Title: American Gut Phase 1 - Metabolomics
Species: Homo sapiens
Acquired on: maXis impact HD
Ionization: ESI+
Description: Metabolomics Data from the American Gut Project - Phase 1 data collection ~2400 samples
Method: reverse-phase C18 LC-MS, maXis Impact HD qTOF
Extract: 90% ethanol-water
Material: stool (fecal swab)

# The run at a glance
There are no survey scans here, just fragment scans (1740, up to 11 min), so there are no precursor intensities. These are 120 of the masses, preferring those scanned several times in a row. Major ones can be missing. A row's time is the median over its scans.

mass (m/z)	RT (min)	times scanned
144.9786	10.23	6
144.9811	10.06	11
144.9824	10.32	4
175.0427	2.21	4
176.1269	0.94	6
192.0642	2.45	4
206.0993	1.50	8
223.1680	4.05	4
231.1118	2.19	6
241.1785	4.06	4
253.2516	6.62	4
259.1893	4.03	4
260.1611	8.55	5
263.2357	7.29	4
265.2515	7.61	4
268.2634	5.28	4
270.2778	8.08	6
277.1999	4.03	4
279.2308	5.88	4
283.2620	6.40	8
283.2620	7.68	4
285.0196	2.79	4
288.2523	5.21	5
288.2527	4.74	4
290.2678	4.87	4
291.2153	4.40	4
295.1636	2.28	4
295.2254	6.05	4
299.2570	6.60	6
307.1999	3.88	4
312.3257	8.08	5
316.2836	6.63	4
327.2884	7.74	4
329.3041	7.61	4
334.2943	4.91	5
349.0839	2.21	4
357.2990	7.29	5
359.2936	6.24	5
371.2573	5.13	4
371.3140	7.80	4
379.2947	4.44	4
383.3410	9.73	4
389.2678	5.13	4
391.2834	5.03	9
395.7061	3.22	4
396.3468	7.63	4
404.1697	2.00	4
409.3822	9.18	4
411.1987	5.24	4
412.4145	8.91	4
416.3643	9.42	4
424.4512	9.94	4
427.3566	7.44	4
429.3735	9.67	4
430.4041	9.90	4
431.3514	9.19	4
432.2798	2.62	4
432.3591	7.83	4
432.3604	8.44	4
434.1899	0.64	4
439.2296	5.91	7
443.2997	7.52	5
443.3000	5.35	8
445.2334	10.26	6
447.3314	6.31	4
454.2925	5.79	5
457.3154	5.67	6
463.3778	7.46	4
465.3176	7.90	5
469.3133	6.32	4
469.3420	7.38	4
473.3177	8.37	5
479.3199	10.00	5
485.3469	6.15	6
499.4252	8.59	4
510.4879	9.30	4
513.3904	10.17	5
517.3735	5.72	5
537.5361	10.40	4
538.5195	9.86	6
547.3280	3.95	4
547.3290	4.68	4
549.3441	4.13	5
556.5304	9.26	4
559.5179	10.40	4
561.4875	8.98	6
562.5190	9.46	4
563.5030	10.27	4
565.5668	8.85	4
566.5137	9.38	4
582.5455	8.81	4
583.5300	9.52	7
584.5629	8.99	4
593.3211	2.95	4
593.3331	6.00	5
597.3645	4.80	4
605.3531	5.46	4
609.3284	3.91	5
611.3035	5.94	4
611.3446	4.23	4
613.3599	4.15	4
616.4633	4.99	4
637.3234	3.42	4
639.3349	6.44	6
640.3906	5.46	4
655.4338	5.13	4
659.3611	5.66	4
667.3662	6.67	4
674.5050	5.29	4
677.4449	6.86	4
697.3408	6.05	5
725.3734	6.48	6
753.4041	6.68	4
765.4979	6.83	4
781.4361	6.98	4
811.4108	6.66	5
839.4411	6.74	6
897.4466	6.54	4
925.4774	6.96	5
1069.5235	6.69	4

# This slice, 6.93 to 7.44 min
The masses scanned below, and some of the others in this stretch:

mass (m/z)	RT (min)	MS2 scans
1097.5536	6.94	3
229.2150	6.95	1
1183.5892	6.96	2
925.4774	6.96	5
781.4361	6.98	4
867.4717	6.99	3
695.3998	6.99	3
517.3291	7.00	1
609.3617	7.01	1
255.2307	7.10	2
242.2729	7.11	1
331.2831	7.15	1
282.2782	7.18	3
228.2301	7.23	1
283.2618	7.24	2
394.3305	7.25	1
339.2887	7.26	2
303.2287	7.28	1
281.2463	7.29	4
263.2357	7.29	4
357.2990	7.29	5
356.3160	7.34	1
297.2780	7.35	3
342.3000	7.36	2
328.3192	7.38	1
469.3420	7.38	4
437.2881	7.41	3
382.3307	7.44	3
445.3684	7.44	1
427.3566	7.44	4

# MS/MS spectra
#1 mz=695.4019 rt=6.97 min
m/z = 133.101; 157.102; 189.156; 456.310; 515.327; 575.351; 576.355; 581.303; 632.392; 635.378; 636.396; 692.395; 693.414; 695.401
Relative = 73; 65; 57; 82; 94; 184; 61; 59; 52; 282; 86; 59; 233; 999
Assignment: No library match. Formula: undetermined. Losses from the precursor: C2H4O2 to 635.378. Fragments with one fitting formula: 133.101 C10H13+.

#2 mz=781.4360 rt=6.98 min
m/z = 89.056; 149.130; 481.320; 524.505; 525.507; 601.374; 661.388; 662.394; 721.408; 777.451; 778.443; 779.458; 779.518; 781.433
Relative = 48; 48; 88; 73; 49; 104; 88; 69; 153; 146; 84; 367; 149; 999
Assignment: Best ion formula, uncertain: C41H65O14+. A better scan would help confirm this.

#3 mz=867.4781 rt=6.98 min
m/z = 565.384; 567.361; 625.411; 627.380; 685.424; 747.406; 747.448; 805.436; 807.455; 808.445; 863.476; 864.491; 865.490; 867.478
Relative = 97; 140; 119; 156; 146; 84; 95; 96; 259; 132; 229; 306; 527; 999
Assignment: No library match. Formula: undetermined. Losses from the precursor: C2H4O2 to 807.455.

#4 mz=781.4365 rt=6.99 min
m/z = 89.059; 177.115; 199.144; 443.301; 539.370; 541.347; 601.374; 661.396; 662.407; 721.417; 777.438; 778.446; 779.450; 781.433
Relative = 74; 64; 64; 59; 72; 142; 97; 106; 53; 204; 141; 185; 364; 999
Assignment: Best ion formula, uncertain: C41H65O14+. A better scan would help confirm this.

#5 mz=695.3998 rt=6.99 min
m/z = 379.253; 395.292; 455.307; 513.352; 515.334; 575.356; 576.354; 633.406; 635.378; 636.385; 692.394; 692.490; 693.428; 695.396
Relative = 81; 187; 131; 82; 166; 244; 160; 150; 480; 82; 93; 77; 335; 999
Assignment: Best ion formula, uncertain: C35H60NaO12+. A better scan would help confirm this. Confidence 0.75.
Annotated peaks:
- 455.307 = C27H44NaO4+
- 515.334 = C29H48NaO6+
- 635.378 = C35H55O10+
- 695.396 = C35H60NaO12+ (precursor)

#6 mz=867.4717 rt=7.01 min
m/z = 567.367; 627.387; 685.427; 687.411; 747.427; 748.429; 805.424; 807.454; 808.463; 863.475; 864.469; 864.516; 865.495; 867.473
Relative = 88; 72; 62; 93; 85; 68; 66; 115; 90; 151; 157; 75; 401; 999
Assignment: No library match. Formula: undetermined.

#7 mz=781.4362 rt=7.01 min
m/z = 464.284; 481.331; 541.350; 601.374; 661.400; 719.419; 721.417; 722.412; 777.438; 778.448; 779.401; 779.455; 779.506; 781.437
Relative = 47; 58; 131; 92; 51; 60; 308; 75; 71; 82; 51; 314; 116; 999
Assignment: Best ion formula, uncertain: C41H65O14+. A better scan would help confirm this.

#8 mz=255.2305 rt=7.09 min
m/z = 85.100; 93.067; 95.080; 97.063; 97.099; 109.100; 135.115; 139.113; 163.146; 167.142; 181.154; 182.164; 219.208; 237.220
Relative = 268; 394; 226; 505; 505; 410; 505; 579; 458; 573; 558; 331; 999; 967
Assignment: Ion formula C16H31O2+; adduct and structure open. Confidence 1.00.
Annotated peaks:
- 85.100 = C6H13+
- 97.099 = C7H13+
- 109.100 = C8H13+
- 135.115 = C10H15+
- 167.142 = C11H19O+ (C5H12O lost)
- 219.208 = C16H27+ (2 H2O lost)
- 237.220 = C16H29O+ (H2O lost)

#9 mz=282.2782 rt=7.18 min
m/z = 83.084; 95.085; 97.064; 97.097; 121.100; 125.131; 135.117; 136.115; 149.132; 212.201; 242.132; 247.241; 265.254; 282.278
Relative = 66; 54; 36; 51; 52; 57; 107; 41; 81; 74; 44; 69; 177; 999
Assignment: Ion formula C18H36NO+; adduct and structure open.

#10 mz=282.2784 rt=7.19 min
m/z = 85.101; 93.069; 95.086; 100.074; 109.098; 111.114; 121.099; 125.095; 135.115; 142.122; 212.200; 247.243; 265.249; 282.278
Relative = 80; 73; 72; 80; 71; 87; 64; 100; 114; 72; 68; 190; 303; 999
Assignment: A weak lead: FA 18:1 amide, C18H35NO, [M+H]+. Confidence 0.52.
Annotated peaks:
- 85.101 = C6H13+
- 93.069 = C7H9+
- 121.099 = C9H13+
- 125.095 = C8H13O+
- 135.115 = C10H15+
- 142.122 = C8H16NO+
- 212.200 = C13H26NO+ (C5H10 lost)
- 265.249 = C18H33O+ (NH3 lost)
- 282.278 = C18H36NO+ (precursor)

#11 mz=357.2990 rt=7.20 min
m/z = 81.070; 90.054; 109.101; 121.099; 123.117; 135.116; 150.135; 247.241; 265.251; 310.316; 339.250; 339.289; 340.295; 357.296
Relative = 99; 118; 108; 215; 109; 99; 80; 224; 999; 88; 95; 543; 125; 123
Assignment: Ion C21H41O4+, likely [M+H]+ of C21H40O4; structure open. Confidence 0.74.
Annotated peaks:
- 81.070 = C6H9+
- 109.101 = C8H13+
- 121.099 = C9H13+
- 123.117 = C9H15+
- 135.116 = C10H15+
- 247.241 = C18H31+
- 265.251 = C18H33O+ (C3H8O3 lost)
- 339.289 = C21H39O3+ (H2O lost)
- 357.296 = C21H41O4+ (precursor)

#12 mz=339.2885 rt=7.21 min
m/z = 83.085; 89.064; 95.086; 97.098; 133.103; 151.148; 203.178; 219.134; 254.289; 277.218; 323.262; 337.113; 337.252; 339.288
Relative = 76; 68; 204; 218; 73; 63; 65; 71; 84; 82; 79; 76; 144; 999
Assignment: Ion formula C21H39O3+; adduct and structure open. A better scan would help confirm this.

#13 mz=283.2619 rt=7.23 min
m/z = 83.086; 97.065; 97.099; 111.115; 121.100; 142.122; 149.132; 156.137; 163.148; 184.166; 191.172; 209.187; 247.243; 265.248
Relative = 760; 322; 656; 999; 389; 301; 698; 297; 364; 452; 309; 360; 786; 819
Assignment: Ion formula C18H35O2+; adduct and structure open.

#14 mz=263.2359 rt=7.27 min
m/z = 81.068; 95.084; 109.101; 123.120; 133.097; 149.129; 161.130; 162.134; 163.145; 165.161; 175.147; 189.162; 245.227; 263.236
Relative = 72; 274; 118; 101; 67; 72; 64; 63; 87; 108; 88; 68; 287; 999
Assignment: Ion formula C18H31O+; adduct and structure open. A better scan would help confirm this.

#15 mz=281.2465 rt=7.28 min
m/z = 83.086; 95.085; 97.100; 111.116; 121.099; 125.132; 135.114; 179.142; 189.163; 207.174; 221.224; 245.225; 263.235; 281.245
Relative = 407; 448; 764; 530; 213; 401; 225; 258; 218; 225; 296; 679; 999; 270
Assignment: Ion C18H33O2+, likely [M+H]+ of C18H32O2; structure open. Confidence 0.83. Class: Fatty Acyls.
Annotated peaks:
- 83.086 = C6H11+
- 95.085 = C7H11+
- 97.100 = C7H13+
- 111.116 = C8H15+
- 125.132 = C9H17+
- 179.142 = C12H19O+
- 207.174 = C14H23O+ (C4H10O lost)
- 221.224 = C16H29+ (C2H4O2 lost)
- 245.225 = C18H29+ (2 H2O lost)
- 263.235 = C18H31O+ (H2O lost)
- 281.245 = C18H33O2+ (precursor)

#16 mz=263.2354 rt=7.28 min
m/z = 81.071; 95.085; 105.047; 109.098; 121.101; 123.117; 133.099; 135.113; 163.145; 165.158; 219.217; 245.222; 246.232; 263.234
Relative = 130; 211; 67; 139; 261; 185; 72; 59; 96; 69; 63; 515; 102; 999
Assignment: Elutes with scan 15, and the two masses fit one molecule, C18H32O2, as [M+H]+ there and [M+H-H2O]+ here. That would make the ion C18H31O+.

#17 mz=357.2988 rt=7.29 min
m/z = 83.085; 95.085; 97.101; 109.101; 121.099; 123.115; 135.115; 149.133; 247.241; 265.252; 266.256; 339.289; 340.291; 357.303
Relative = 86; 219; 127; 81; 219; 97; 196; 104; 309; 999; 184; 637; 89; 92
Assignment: MG 18:1, C21H40O4, [M+H]+ (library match). Belongs to monoacylglycerol.
Annotated peaks:
- 83.085 = C6H11+
- 95.085 = C7H11+
- 97.101 = C7H13+
- 109.101 = C8H13+
- 121.099 = C9H13+
- 123.115 = C9H15+
- 135.115 = C10H15+
- 247.241 = C18H31+
- 265.252 = C18H33O+ (C3H8O3 lost)
- 339.289 = C21H39O3+ (H2O lost)

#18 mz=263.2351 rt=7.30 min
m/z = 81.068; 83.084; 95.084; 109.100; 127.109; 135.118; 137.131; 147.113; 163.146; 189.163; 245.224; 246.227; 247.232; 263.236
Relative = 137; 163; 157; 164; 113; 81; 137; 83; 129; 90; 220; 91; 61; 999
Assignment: Comes out with scan 15, and the two masses fit one molecule, C18H32O2, as [M+H]+ there and [M+H-H2O]+ here. The ion is then C18H31O+.
Annotated peaks:
- 81.068 = C6H9+
- 83.084 = C6H11+
- 95.084 = C7H11+
- 109.100 = C8H13+
- 137.131 = C10H17+
- 163.146 = C12H19+
- 189.163 = C14H21+ (C4H10O lost)
- 245.224 = C18H29+ (H2O lost)
- 263.236 = C18H31O+ (precursor)

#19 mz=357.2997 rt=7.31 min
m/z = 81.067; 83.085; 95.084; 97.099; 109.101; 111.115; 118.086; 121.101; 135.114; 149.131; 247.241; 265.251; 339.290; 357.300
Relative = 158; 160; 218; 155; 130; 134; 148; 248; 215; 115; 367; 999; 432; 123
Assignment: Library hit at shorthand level: MG 18:1 | C21H40O4 | [M+H]+. The chain is known only by its carbons and double bonds. Belongs to monoacylglycerol.
Annotated peaks:
- 83.085 = C6H11+
- 95.084 = C7H11+
- 97.099 = C7H13+
- 109.101 = C8H13+
- 111.115 = C8H15+
- 121.101 = C9H13+
- 149.131 = C11H17+
- 247.241 = C18H31+
- 265.251 = C18H33O+ (C3H8O3 lost)
- 357.300 = C21H41O4+ (precursor)

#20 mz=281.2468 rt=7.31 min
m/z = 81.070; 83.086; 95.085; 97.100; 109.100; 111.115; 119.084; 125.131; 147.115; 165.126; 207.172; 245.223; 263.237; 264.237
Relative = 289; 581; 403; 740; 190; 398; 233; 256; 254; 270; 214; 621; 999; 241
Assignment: Ion C18H33O2+, likely [M+H]+ of C18H32O2; structure open. Confidence 0.84. Class: Fatty Acyls.
Annotated peaks:
- 81.070 = C6H9+
- 83.086 = C6H11+
- 95.085 = C7H11+
- 97.100 = C7H13+
- 109.100 = C8H13+
- 111.115 = C8H15+
- 119.084 = C9H11+
- 125.131 = C9H17+
- 147.115 = C11H15+
- 165.126 = C11H17O+
- 207.172 = C14H23O+ (C4H10O lost)
- 245.223 = C18H29+ (2 H2O lost)
- 263.237 = C18H31O+ (H2O lost)

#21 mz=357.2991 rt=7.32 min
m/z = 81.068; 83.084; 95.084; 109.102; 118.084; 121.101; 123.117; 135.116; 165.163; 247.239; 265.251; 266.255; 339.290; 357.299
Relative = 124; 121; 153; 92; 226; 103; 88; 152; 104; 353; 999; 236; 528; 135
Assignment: [M+H]+ of MG 18:1, C21H40O4; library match, given at the level the spectrum supports. Double-bond position and branching are not determined. Belongs to monoacylglycerol.
Annotated peaks:
- 81.068 = C6H9+
- 83.084 = C6H11+
- 95.084 = C7H11+
- 121.101 = C9H13+
- 123.117 = C9H15+
- 135.116 = C10H15+
- 165.163 = C12H21+
- 247.239 = C18H31+
- 265.251 = C18H33O+ (C3H8O3 lost)
- 357.299 = C21H41O4+ (precursor)

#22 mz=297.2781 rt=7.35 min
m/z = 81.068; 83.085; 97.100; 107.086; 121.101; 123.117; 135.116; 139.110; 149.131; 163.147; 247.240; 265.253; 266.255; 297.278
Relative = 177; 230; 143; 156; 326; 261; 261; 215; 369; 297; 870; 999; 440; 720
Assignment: Ion formula C19H37O2+; adduct and structure open. Confidence 1.00. Class: Fatty Acyls.
Annotated peaks:
- 83.085 = C6H11+
- 97.100 = C7H13+
- 107.086 = C8H11+
- 121.101 = C9H13+
- 123.117 = C9H15+
- 135.116 = C10H15+
- 139.110 = C9H15O+
- 149.131 = C11H17+
- 163.147 = C12H19+
- 247.240 = C18H31+
- 297.278 = C19H37O2+ (precursor)

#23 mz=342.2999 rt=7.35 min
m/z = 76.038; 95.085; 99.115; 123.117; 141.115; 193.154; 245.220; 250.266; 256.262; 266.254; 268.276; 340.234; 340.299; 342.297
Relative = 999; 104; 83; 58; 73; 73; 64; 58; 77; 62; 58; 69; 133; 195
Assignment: Tentatively N-octadecanoyl-glycine, CCCCCCCCCCCCCCCCCC(=O)NCC(=O)O or a related isomer (C20H39NO3, [M+H]+). Confidence 0.57. Class: Carboxylic acids and derivatives.
Structure candidates for C20H39NO3 [M+H]+, most likely first:
- N-octadecanoyl-glycine, CCCCCCCCCCCCCCCCCC(=O)NCC(=O)O: 0.33
- other: 0.67
Annotated peaks:
- 76.038 = C2H6NO2+
- 95.085 = C7H11+
- 256.262 = C16H34NO+ (C4H6O2 lost)
- 342.297 = C20H40NO3+ (precursor)

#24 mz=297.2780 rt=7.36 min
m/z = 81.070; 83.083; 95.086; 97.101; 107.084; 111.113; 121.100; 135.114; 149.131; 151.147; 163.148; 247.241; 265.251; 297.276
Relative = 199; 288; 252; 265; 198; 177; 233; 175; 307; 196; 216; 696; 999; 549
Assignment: A weak lead: FA 18:1 methyl ester, C19H36O2, [M+H]+. Confidence 0.53.
Annotated peaks:
- 81.070 = C6H9+
- 97.101 = C7H13+
- 107.084 = C8H11+
- 121.100 = C9H13+
- 149.131 = C11H17+
- 151.147 = C11H19+
- 163.148 = C12H19+
- 247.241 = C18H31+
- 265.251 = C18H33O+ (CH4O lost)
- 297.276 = C19H37O2+ (precursor)

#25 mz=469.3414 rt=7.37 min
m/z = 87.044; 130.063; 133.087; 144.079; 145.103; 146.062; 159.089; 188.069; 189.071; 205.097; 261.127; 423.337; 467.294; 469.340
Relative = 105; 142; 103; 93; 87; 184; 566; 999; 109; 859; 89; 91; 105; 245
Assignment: Ion C29H45N2O3+, likely [M+H]+ of C29H44N2O3; structure open. Confidence 0.93. Class: Carboxylic acids and derivatives.
Annotated peaks:
- 87.044 = C4H7O2+
- 130.063 = C9H8N+
- 144.079 = C10H10N+
- 159.089 = C10H11N2+
- 188.069 = C11H10NO2+
- 205.097 = C11H13N2O2+
- 423.337 = C28H43N2O+ (CH2O2 lost)
- 469.340 = C29H45N2O3+ (precursor)

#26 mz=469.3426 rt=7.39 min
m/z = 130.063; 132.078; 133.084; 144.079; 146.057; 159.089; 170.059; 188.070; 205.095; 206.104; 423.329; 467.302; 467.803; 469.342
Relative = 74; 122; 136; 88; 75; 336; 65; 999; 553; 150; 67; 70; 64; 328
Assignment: Ion C29H45N2O3+, likely [M+H]+ of C29H44N2O3; structure open. Confidence 0.93. Class: Carboxylic acids and derivatives.
Annotated peaks:
- 144.079 = C10H10N+
- 159.089 = C10H11N2+
- 170.059 = C11H8NO+
- 188.070 = C11H10NO2+
- 205.095 = C11H13N2O2+
- 469.342 = C29H45N2O3+ (precursor)

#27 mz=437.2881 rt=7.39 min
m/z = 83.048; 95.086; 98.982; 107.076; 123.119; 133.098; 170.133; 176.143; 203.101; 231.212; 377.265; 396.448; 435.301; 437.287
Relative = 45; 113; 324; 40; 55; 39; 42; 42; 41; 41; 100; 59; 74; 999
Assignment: Best ion formula, uncertain: C25H41O6+. A better scan would help confirm this.

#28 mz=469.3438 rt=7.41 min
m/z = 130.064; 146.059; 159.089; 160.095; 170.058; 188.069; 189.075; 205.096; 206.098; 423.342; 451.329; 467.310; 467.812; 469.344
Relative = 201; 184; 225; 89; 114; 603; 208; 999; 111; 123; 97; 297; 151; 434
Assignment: Level 3: C29H44N2O3 | [M+H]+ | FA 18:1 amide of tryptophan or isomer. Double-bond position and branching are not determined. Compound class: N-acyl amide.
Annotated peaks:
- 130.064 = C9H8N+
- 146.059 = C9H8NO+
- 159.089 = C10H11N2+
- 170.058 = C11H8NO+
- 188.069 = C11H10NO2+
- 205.096 = C11H13N2O2+

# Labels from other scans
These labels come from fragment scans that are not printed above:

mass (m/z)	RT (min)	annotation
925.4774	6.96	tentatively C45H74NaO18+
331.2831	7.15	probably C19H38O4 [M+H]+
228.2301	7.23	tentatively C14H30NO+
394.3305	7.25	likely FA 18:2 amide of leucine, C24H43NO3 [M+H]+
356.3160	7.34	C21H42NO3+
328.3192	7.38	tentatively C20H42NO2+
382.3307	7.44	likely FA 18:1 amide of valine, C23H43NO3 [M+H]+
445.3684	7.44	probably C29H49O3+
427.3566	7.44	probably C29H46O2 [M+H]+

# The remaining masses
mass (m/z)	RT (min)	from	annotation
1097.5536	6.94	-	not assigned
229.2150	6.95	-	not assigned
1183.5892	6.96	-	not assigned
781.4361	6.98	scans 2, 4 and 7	tentatively C41H65O14+
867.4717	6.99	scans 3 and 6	not assigned
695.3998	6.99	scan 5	tentatively C35H60NaO12+
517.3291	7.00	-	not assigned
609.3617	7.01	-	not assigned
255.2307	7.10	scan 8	C16H31O2+
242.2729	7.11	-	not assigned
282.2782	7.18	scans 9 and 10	tentatively FA 18:1 amide, C18H35NO [M+H]+, usually a lab contaminant
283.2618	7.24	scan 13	probably C18H35O2+
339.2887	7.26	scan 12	probably C21H39O3+
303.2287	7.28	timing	probably [M+Na]+ of the molecule that gives 281.2463 (C18H32O2)
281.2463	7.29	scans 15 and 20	probably C18H32O2 [M+H]+
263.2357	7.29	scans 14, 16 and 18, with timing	probably [M+H-H2O]+ of the molecule that gives 281.2463 (C18H32O2)
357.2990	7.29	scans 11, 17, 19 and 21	putatively MG 18:1, C21H40O4 [M+H]+
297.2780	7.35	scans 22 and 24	tentatively FA 18:1 methyl ester, C19H36O2 [M+H]+
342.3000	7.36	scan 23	tentatively N-octadecanoyl-glycine or an isomer, C20H39NO3 [M+H]+
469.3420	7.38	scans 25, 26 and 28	tentatively FA 18:1 amide of tryptophan or an isomer, C29H44N2O3 [M+H]+
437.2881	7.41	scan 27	tentatively C25H41O6+

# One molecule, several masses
- At 7.29 min, 3 masses probably come from one molecule, C18H32O2: 281.2463 [M+H]+, 303.2287 [M+Na]+ and 263.2357 [M+H-H2O]+.